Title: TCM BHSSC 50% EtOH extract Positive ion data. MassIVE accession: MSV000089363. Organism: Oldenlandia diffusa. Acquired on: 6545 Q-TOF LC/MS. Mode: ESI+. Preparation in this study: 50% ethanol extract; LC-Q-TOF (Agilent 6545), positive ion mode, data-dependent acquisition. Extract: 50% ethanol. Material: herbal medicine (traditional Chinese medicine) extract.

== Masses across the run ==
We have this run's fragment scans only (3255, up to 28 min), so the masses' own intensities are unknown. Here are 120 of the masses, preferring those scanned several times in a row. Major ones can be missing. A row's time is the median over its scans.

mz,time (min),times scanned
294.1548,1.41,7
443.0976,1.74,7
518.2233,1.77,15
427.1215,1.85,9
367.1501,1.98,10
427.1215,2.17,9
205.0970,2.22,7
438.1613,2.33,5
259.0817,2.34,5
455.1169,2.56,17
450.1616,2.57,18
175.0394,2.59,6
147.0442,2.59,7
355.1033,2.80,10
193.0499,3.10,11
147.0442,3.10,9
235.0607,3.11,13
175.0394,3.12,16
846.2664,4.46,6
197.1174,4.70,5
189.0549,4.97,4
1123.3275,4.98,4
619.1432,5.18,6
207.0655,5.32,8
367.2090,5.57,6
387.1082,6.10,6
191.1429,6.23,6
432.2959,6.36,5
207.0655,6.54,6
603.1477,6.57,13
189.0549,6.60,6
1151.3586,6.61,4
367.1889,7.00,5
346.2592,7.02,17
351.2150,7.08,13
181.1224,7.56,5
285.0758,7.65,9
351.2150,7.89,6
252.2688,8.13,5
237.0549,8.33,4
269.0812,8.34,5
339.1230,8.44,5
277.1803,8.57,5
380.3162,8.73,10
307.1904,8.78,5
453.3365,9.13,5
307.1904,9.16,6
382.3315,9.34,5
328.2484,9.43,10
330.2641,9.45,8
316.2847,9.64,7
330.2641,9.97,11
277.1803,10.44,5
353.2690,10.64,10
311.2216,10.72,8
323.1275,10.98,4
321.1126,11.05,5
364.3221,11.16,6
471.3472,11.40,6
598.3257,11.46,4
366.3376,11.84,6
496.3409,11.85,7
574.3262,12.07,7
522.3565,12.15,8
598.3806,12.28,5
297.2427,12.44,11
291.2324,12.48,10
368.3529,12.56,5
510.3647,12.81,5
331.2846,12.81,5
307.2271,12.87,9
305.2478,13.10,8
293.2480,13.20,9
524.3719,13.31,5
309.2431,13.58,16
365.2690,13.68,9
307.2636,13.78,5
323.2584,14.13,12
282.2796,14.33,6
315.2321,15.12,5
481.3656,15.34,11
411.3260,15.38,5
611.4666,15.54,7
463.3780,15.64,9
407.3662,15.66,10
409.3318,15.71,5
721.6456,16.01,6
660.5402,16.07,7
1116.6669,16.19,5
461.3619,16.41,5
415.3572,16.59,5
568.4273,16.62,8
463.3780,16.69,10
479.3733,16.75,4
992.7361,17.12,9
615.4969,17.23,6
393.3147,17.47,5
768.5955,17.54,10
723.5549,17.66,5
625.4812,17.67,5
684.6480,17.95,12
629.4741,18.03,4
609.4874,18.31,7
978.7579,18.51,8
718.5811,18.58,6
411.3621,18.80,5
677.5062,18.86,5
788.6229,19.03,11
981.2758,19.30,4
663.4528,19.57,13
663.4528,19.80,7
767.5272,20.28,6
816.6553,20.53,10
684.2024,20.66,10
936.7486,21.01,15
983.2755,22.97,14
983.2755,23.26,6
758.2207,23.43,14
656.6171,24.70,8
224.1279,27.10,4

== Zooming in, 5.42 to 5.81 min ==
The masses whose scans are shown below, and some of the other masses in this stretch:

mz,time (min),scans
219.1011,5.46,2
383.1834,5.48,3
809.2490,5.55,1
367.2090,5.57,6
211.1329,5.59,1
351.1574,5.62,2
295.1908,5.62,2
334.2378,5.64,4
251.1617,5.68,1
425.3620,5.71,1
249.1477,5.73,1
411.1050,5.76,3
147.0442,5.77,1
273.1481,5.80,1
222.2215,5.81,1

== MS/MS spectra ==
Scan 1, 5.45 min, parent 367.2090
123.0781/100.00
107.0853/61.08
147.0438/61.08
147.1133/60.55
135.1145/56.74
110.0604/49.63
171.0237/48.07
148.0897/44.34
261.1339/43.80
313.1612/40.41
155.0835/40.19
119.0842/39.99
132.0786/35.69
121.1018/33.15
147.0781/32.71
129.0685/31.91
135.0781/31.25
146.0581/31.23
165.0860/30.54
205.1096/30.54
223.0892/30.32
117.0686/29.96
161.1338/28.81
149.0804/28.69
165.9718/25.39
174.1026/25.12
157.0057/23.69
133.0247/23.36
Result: Low-mass fragments fit 129.0685 C10H9+, 119.0842 C9H11+, 117.0686 C9H9+, 110.0604 C6H8NO+, 107.0853 C8H11+.

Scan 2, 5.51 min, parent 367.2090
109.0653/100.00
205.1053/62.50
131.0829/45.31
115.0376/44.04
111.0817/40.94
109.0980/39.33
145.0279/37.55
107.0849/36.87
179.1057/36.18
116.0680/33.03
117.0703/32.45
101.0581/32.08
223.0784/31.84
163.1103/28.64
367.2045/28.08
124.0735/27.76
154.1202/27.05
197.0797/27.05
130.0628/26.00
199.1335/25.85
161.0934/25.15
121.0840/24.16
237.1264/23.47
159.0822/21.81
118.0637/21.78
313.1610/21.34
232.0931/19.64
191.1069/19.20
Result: Low-mass fragments fit 117.0703 C9H9+, 115.0376 C5H7O3+, 109.0653 C7H9O+, 107.0849 C8H11+.

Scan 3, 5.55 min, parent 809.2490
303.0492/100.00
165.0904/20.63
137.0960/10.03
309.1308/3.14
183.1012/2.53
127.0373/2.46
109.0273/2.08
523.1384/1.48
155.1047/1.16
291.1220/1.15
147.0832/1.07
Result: Best ion formula, uncertain: C37H45O20+.
Annotated peaks:
  303.0492: C15H11O7+
  165.0904: C10H13O2+
  137.0960: C9H13O+

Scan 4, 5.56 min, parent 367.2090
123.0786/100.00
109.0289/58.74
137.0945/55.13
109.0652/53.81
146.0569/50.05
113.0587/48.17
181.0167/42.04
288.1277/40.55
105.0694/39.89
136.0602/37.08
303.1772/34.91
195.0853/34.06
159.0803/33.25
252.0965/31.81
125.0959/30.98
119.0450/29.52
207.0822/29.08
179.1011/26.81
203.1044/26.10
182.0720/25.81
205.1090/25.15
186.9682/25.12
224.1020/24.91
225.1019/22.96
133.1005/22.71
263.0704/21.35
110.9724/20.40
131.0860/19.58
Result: Low-mass fragments fit 131.0860 C10H11+, 125.0959 C8H13O+, 109.0652 C7H9O+, 109.0289 C6H5O2+, 105.0694 C8H9+.

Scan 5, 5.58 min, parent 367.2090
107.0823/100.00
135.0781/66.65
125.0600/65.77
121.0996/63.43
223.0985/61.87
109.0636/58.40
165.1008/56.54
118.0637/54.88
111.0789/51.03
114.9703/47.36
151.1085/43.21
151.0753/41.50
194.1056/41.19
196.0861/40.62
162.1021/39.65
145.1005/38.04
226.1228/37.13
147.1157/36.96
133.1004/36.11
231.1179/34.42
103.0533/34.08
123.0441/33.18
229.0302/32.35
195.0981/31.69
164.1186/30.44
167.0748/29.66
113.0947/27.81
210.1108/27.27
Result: Best ion formula, uncertain: C18H32NaO6+.
Annotated peaks:
  195.0981: C9H16NaO3+ (C9H16O3 lost)
  164.1186: C11H16O+•
  151.1085: C8H16NaO+
  151.0753: C9H11O2+
  147.1157: C11H15+
  145.1005: C11H13+
  135.0781: C7H12NaO+
  125.0600: C7H9O2+
  123.0441: C7H7O2+
  113.0947: C7H13O+
  109.0636: C7H9O+
  103.0533: C8H7+

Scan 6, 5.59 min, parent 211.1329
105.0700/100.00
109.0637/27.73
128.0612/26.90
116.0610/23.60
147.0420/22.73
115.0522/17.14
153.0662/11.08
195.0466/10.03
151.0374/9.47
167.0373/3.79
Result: [M+H]+ of C12H18O3; best candidate, uncertain: Jasmonic acid, CCC=CCC1C(=O)CCC1CC(=O)O.
Annotated peaks:
  128.0612: C10H8+•
  116.0610: C9H8+•
  109.0637: C7H9O+ (C5H10O2 lost)
  105.0700: C8H9+ (C4H10O3 lost)
Ranked candidates for C12H18O3 [M+H]+:
  Jasmonic acid, CCC=CCC1C(=O)CCC1CC(=O)O: 0.52
  3-butyl-6-hydroxy-3a,4,5,6-tetrahydro-3H-2-benzofuran-1-one, CCCCC1OC(=O)C2=CC(O)CCC21: 0.08
  3-butyl-4-hydroxy-3a,4,5,6-tetrahydro-3H-2-benzofuran-1-one, CCCCC1OC(=O)C2=CCCC(O)C21: 0.04
  not listed: 0.36

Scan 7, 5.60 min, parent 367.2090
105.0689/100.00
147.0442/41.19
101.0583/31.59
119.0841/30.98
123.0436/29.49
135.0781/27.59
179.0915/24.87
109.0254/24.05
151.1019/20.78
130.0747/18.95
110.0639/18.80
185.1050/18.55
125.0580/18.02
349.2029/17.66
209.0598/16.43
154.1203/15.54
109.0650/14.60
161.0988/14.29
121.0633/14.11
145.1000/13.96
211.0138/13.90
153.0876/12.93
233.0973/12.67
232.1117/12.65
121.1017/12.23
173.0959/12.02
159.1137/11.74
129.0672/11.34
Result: Low-mass fragments fit 145.1000 C11H13+, 109.0650 C7H9O+, 105.0689 C8H9+.

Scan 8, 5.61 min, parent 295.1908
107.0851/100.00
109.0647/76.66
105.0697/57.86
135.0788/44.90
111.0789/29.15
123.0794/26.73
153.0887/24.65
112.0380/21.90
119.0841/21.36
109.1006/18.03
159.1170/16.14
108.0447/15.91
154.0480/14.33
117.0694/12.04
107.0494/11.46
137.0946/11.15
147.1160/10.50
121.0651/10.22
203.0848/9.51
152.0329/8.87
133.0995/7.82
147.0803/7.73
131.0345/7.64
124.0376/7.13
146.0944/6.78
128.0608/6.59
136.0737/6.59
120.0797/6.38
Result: Likely formula C17H26O4 ([M+H]+, ion C17H27O4+).
Annotated peaks:
  159.1170: C12H15+ (C5H12O4 lost)
  147.1160: C11H15+ (C6H12O4 lost)
  147.0803: C10H11O+ (C7H16O3 lost)
  123.0794: C8H11O+ (C9H16O3 lost)
  121.0651: C8H9O+ (C9H18O3 lost)
  119.0841: C9H11+ (C8H16O4 lost)
  117.0694: C9H9+ (C8H18O4 lost)
  109.1006: C8H13+ (C9H14O4 lost)
  109.0647: C7H9O+ (C10H18O3 lost)
  107.0851: C8H11+ (C9H16O4 lost)
  107.0494: C7H7O+ (C10H20O3 lost)
  105.0697: C8H9+ (C9H18O4 lost)
Ranked candidates for C17H26O4 [M+H]+:
  Phytuberin, CC(=O)OC(C)(C)C1CCC2(C)COC3(C)C=COC23C1: 0.20
  CC(=O)OC(C)(C)C1CCC2(C)OCC3(C)C=COC32C1: 0.06
  not listed: 0.74

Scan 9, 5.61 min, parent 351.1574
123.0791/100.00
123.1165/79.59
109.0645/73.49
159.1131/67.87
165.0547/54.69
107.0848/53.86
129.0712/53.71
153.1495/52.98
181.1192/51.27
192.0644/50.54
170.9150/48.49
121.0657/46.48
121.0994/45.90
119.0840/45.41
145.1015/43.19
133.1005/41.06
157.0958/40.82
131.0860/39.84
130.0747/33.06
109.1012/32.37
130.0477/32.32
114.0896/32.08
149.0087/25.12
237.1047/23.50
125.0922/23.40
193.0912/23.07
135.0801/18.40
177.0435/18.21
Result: Best ion formula, uncertain: C20H24NaO4+.
Annotated peaks:
  181.1192: C9H18NaO2+ (C11H6O2 lost)
  165.0547: C9H9O3+ (C11H15NaO lost)
  145.1015: C11H13+
  135.0801: C9H11O+
  131.0860: C10H11+
  123.1165: C9H15+
  123.0791: C8H11O+
  109.1012: C8H13+
  109.0645: C7H9O+
  107.0848: C8H11+

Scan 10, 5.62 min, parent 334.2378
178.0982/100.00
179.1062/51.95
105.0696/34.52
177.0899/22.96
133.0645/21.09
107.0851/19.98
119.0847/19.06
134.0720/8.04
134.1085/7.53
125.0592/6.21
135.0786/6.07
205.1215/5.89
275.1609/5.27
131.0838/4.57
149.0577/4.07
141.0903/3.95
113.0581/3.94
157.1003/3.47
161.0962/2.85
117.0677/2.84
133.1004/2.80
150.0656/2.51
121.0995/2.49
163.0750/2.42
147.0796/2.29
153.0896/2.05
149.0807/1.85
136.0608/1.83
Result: The ion is C20H32NO3+.
Annotated peaks:
  205.1215: C13H17O2+ (C7H15NO lost)
  179.1062: C11H15O2+ (C9H17NO lost)
  178.0982: C11H14O2+•
  177.0899: C11H13O2+ (C9H19NO lost)
  133.0645: C9H9O+
  125.0592: C7H9O2+
  119.0847: C9H11+
  107.0851: C8H11+
  105.0696: C8H9+

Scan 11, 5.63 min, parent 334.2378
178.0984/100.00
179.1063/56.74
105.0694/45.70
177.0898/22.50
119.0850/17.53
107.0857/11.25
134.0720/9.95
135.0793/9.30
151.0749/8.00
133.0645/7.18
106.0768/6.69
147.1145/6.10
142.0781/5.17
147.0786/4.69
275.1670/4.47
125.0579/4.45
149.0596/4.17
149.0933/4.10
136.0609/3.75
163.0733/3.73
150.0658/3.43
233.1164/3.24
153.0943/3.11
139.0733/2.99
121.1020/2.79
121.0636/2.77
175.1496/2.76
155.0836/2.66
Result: The ion is C20H32NO3+.
Annotated peaks:
  179.1063: C11H15O2+ (C9H17NO lost)
  178.0984: C11H14O2+•
  177.0898: C11H13O2+ (C9H19NO lost)
  151.0749: C9H11O2+ (C11H21NO lost)
  149.0596: C9H9O2+ (C11H23NO lost)
  135.0793: C9H11O+ (C11H21NO2 lost)
  133.0645: C9H9O+
  119.0850: C9H11+
  107.0857: C8H11+
  105.0694: C8H9+

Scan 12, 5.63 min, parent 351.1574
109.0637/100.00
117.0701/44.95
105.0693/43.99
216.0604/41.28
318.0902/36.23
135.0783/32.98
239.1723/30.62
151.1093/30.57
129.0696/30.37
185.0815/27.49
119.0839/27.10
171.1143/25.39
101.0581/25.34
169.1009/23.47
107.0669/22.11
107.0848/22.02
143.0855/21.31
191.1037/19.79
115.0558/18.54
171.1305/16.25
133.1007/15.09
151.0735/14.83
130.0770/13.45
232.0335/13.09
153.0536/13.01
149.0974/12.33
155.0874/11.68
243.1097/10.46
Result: Best ion formula, uncertain: C20H24NaO4+.
Annotated peaks:
  191.1037: C10H16NaO2+ (C10H8O2 lost)
  169.1009: C13H13+ (C7H11NaO4 lost)
  153.0536: C8H9O3+ (C12H15NaO lost)
  151.1093: C8H16NaO+
  143.0855: C11H11+
  135.0783: C7H12NaO+
  130.0770: C10H10+•
  129.0696: C10H9+
  117.0701: C9H9+
  109.0637: C7H9O+
  107.0848: C8H11+
  105.0693: C8H9+

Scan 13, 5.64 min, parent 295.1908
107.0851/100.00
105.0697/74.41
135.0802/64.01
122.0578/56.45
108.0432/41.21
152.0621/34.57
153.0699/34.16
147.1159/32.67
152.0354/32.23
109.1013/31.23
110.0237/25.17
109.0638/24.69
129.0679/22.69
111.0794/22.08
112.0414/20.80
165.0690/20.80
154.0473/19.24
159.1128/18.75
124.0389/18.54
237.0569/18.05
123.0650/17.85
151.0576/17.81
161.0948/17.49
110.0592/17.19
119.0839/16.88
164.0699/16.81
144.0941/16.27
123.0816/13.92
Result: The ion is C17H27O4+.
Annotated peaks:
  161.0948: C11H13O+ (C6H14O3 lost)
  153.0699: C12H9+
  152.0621: C12H8+•
  147.1159: C11H15+ (C6H12O4 lost)
  135.0802: C9H11O+ (C8H16O3 lost)
  123.0650: C4H11O4+ (C13H16 lost)
  111.0794: C7H11O+ (C10H16O3 lost)
  109.1013: C8H13+ (C9H14O4 lost)
  109.0638: C7H9O+ (C10H18O3 lost)
  107.0851: C8H11+ (C9H16O4 lost)
  105.0697: C8H9+ (C9H18O4 lost)
Ranked candidates for C17H26O4 [M+H]+:
  Phytuberin, CC(=O)OC(C)(C)C1CCC2(C)COC3(C)C=COC23C1: 0.14
  CC(=O)OC(C)(C)C1CCC2(C)OCC3(C)C=COC32C1: 0.03
  not listed: 0.83

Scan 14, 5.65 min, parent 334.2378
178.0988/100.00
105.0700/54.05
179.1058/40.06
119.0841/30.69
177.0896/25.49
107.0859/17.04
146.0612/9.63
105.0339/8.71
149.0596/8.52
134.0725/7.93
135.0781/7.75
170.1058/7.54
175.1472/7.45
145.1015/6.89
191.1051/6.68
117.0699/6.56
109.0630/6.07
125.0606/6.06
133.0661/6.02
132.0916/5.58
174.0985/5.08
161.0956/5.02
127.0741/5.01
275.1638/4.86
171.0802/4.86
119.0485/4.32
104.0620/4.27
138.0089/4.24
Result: The ion is C20H32NO3+.
Annotated peaks:
  275.1638: C17H23O3+ (C3H9N lost)
  191.1051: C12H15O2+ (C8H17NO lost)
  179.1058: C11H15O2+ (C9H17NO lost)
  178.0988: C11H14O2+•
  177.0896: C11H13O2+ (C9H19NO lost)
  175.1472: C13H19+ (C7H13NO3 lost)
  171.0802: C12H11O+
  161.0956: C11H13O+ (C9H19NO2 lost)
  149.0596: C9H9O2+ (C11H23NO lost)
  145.1015: C11H13+ (C9H19NO3 lost)
  127.0741: C7H11O2+
  119.0485: C8H7O+
  117.0699: C9H9+
  107.0859: C8H11+
  105.0700: C8H9+
  105.0339: C7H5O+

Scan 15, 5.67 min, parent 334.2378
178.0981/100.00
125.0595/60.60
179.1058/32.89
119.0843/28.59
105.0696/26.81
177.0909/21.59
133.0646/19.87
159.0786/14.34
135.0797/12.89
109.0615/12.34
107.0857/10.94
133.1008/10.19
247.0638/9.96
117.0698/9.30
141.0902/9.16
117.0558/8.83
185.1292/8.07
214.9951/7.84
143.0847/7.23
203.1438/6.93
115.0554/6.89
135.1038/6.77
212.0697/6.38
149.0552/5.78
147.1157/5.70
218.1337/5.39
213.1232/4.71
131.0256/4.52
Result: The ion is C20H32NO3+.
Annotated peaks:
  179.1058: C11H15O2+ (C9H17NO lost)
  178.0981: C11H14O2+•
  177.0909: C11H13O2+ (C9H19NO lost)
  147.1157: C11H15+ (C9H17NO3 lost)
  143.0847: C11H11+ (C9H21NO3 lost)
  141.0902: C8H13O2+ (C12H19NO lost)
  135.0797: C9H11O+ (C11H21NO2 lost)
  133.0646: C9H9O+
  125.0595: C7H9O2+
  119.0843: C9H11+
  117.0698: C9H9+
  107.0857: C8H11+
  105.0696: C8H9+

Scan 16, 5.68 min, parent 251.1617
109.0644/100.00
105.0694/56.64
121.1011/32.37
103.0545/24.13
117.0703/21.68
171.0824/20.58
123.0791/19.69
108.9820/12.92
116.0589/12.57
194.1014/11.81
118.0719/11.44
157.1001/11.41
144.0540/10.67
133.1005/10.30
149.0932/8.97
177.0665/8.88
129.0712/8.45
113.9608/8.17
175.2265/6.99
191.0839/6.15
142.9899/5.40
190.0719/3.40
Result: Low-mass fragments fit 105.0694 C8H9+.

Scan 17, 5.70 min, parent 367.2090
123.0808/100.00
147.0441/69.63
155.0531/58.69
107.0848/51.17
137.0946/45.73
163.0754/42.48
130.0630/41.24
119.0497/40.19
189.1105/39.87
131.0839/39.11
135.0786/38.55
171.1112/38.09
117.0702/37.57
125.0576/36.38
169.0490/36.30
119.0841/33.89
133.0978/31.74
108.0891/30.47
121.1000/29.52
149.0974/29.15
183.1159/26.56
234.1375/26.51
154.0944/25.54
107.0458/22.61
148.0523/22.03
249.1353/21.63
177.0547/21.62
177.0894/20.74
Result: Low-mass fragments fit 123.0808 C8H11O+, 117.0702 C9H9+, 107.0848 C8H11+.

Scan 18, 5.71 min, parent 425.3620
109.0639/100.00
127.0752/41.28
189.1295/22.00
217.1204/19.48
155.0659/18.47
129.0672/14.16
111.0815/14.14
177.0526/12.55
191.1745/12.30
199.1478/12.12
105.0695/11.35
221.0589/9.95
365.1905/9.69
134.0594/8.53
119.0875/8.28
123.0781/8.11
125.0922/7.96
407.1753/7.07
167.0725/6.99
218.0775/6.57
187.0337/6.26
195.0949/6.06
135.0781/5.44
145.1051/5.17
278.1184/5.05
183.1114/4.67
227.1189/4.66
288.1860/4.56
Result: [M+H]+ of C26H48O4; best candidate, uncertain: DINCH, CC(C)CCCCCCOC(=O)C1CCCCC1C(=O)OCCCCCCC(C)C.
Annotated peaks:
  199.1478: C15H19+
  127.0752: C7H11O2+
  109.0639: C7H9O+
  105.0695: C8H9+
Ranked candidates for C26H48O4 [M+H]+:
  DINCH, CC(C)CCCCCCOC(=O)C1CCCCC1C(=O)OCCCCCCC(C)C: 0.57
  dinonyl cyclohexane-1,2-dicarboxylate, CCCCCCCCCOC(=O)C1CCCCC1C(=O)OCCCCCCCCC: 0.09
  not listed: 0.34

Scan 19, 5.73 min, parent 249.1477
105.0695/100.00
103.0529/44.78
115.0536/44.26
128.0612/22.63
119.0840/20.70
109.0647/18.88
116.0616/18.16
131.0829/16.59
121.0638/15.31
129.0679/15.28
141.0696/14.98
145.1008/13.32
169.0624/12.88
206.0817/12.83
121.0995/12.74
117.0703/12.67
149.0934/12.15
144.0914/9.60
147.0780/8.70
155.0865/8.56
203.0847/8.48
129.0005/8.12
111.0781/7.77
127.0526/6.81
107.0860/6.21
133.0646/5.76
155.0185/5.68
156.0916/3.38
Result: The ion is C15H21O3+.
Annotated peaks:
  145.1008: C11H13+ (C4H8O3 lost)
  133.0646: C9H9O+ (C6H12O2 lost)
  128.0612: C10H8+•
  121.0638: C8H9O+ (C7H12O2 lost)
  117.0703: C9H9+ (C6H12O3 lost)
  116.0616: C9H8+•
  115.0536: C9H7+ (C6H14O3 lost)
  109.0647: C7H9O+ (C8H12O2 lost)
  107.0860: C8H11+ (C7H10O3 lost)
  105.0695: C8H9+ (C7H12O3 lost)
  103.0529: C8H7+ (C7H14O3 lost)

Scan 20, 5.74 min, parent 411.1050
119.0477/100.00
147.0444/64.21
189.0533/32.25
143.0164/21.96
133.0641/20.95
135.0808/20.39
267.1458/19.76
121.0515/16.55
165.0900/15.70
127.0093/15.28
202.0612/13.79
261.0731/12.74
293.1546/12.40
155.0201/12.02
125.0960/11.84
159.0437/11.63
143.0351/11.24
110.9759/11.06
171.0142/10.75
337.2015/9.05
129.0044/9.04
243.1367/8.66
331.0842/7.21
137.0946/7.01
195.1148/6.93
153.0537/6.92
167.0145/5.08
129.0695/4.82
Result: Best ion formula, uncertain: C20H20NaO8+. A better scan would help confirm this.

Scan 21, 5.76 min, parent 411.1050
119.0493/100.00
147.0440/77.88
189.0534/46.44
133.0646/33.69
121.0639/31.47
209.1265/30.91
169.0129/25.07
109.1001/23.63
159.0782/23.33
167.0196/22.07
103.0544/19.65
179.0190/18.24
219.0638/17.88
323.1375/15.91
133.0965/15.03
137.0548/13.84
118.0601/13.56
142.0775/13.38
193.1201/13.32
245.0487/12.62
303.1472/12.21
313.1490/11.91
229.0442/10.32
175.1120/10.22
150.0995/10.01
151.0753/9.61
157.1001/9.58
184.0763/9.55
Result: Best ion formula, uncertain: C20H20NaO8+.
Annotated peaks:
  219.0638: C12H11O4+ (C8H9NaO4 lost)
  189.0534: C11H9O3+
  179.0190: C5H7O7+
  175.1120: C12H15O+
  169.0129: C7H5O5+
  159.0782: C9H12NaO+
  157.1001: C12H13+
  151.0753: C9H11O2+
  147.0440: C9H7O2+
  142.0775: C11H10+•
  133.0646: C9H9O+
  121.0639: C8H9O+
  119.0493: C8H7O+
  109.1001: C8H13+
  103.0544: C8H7+

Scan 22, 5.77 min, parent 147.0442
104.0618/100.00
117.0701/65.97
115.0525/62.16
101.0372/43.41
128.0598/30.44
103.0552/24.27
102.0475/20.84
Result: Best ion formula, uncertain: C9H7O2+. Some main peaks are unassigned, so the spectrum may be mixed.

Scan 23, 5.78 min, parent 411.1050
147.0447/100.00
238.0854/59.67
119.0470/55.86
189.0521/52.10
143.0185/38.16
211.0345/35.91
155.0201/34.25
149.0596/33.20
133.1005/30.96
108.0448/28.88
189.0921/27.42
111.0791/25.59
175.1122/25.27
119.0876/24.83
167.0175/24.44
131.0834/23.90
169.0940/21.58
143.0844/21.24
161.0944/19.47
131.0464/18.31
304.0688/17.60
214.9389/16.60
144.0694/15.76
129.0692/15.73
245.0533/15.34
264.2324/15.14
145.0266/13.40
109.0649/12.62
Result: Best ion formula, uncertain: C20H20NaO8+. A better scan would help confirm this.

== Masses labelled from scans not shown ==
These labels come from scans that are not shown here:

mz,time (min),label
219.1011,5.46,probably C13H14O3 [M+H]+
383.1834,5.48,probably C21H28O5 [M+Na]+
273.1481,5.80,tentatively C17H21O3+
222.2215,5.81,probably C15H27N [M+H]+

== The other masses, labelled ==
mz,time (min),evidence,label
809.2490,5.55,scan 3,tentatively C37H45O20+
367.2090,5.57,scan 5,tentatively C18H32NaO6+
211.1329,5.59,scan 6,"tentatively Jasmonic acid, C12H18O3 [M+H]+"
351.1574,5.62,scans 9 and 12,tentatively C20H24NaO4+
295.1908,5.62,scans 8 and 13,probably C17H26O4 [M+H]+
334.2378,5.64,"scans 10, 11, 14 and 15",C20H32NO3+
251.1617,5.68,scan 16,unlabelled
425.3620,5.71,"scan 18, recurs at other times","tentatively DINCH, C26H48O4 [M+H]+, usually a lab contaminant (perhaps background, or a peak's tail)"
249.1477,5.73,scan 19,C15H21O3+
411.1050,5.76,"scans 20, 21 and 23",tentatively C20H20NaO8+
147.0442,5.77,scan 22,tentatively C9H7O2+ (the spectrum may be mixed)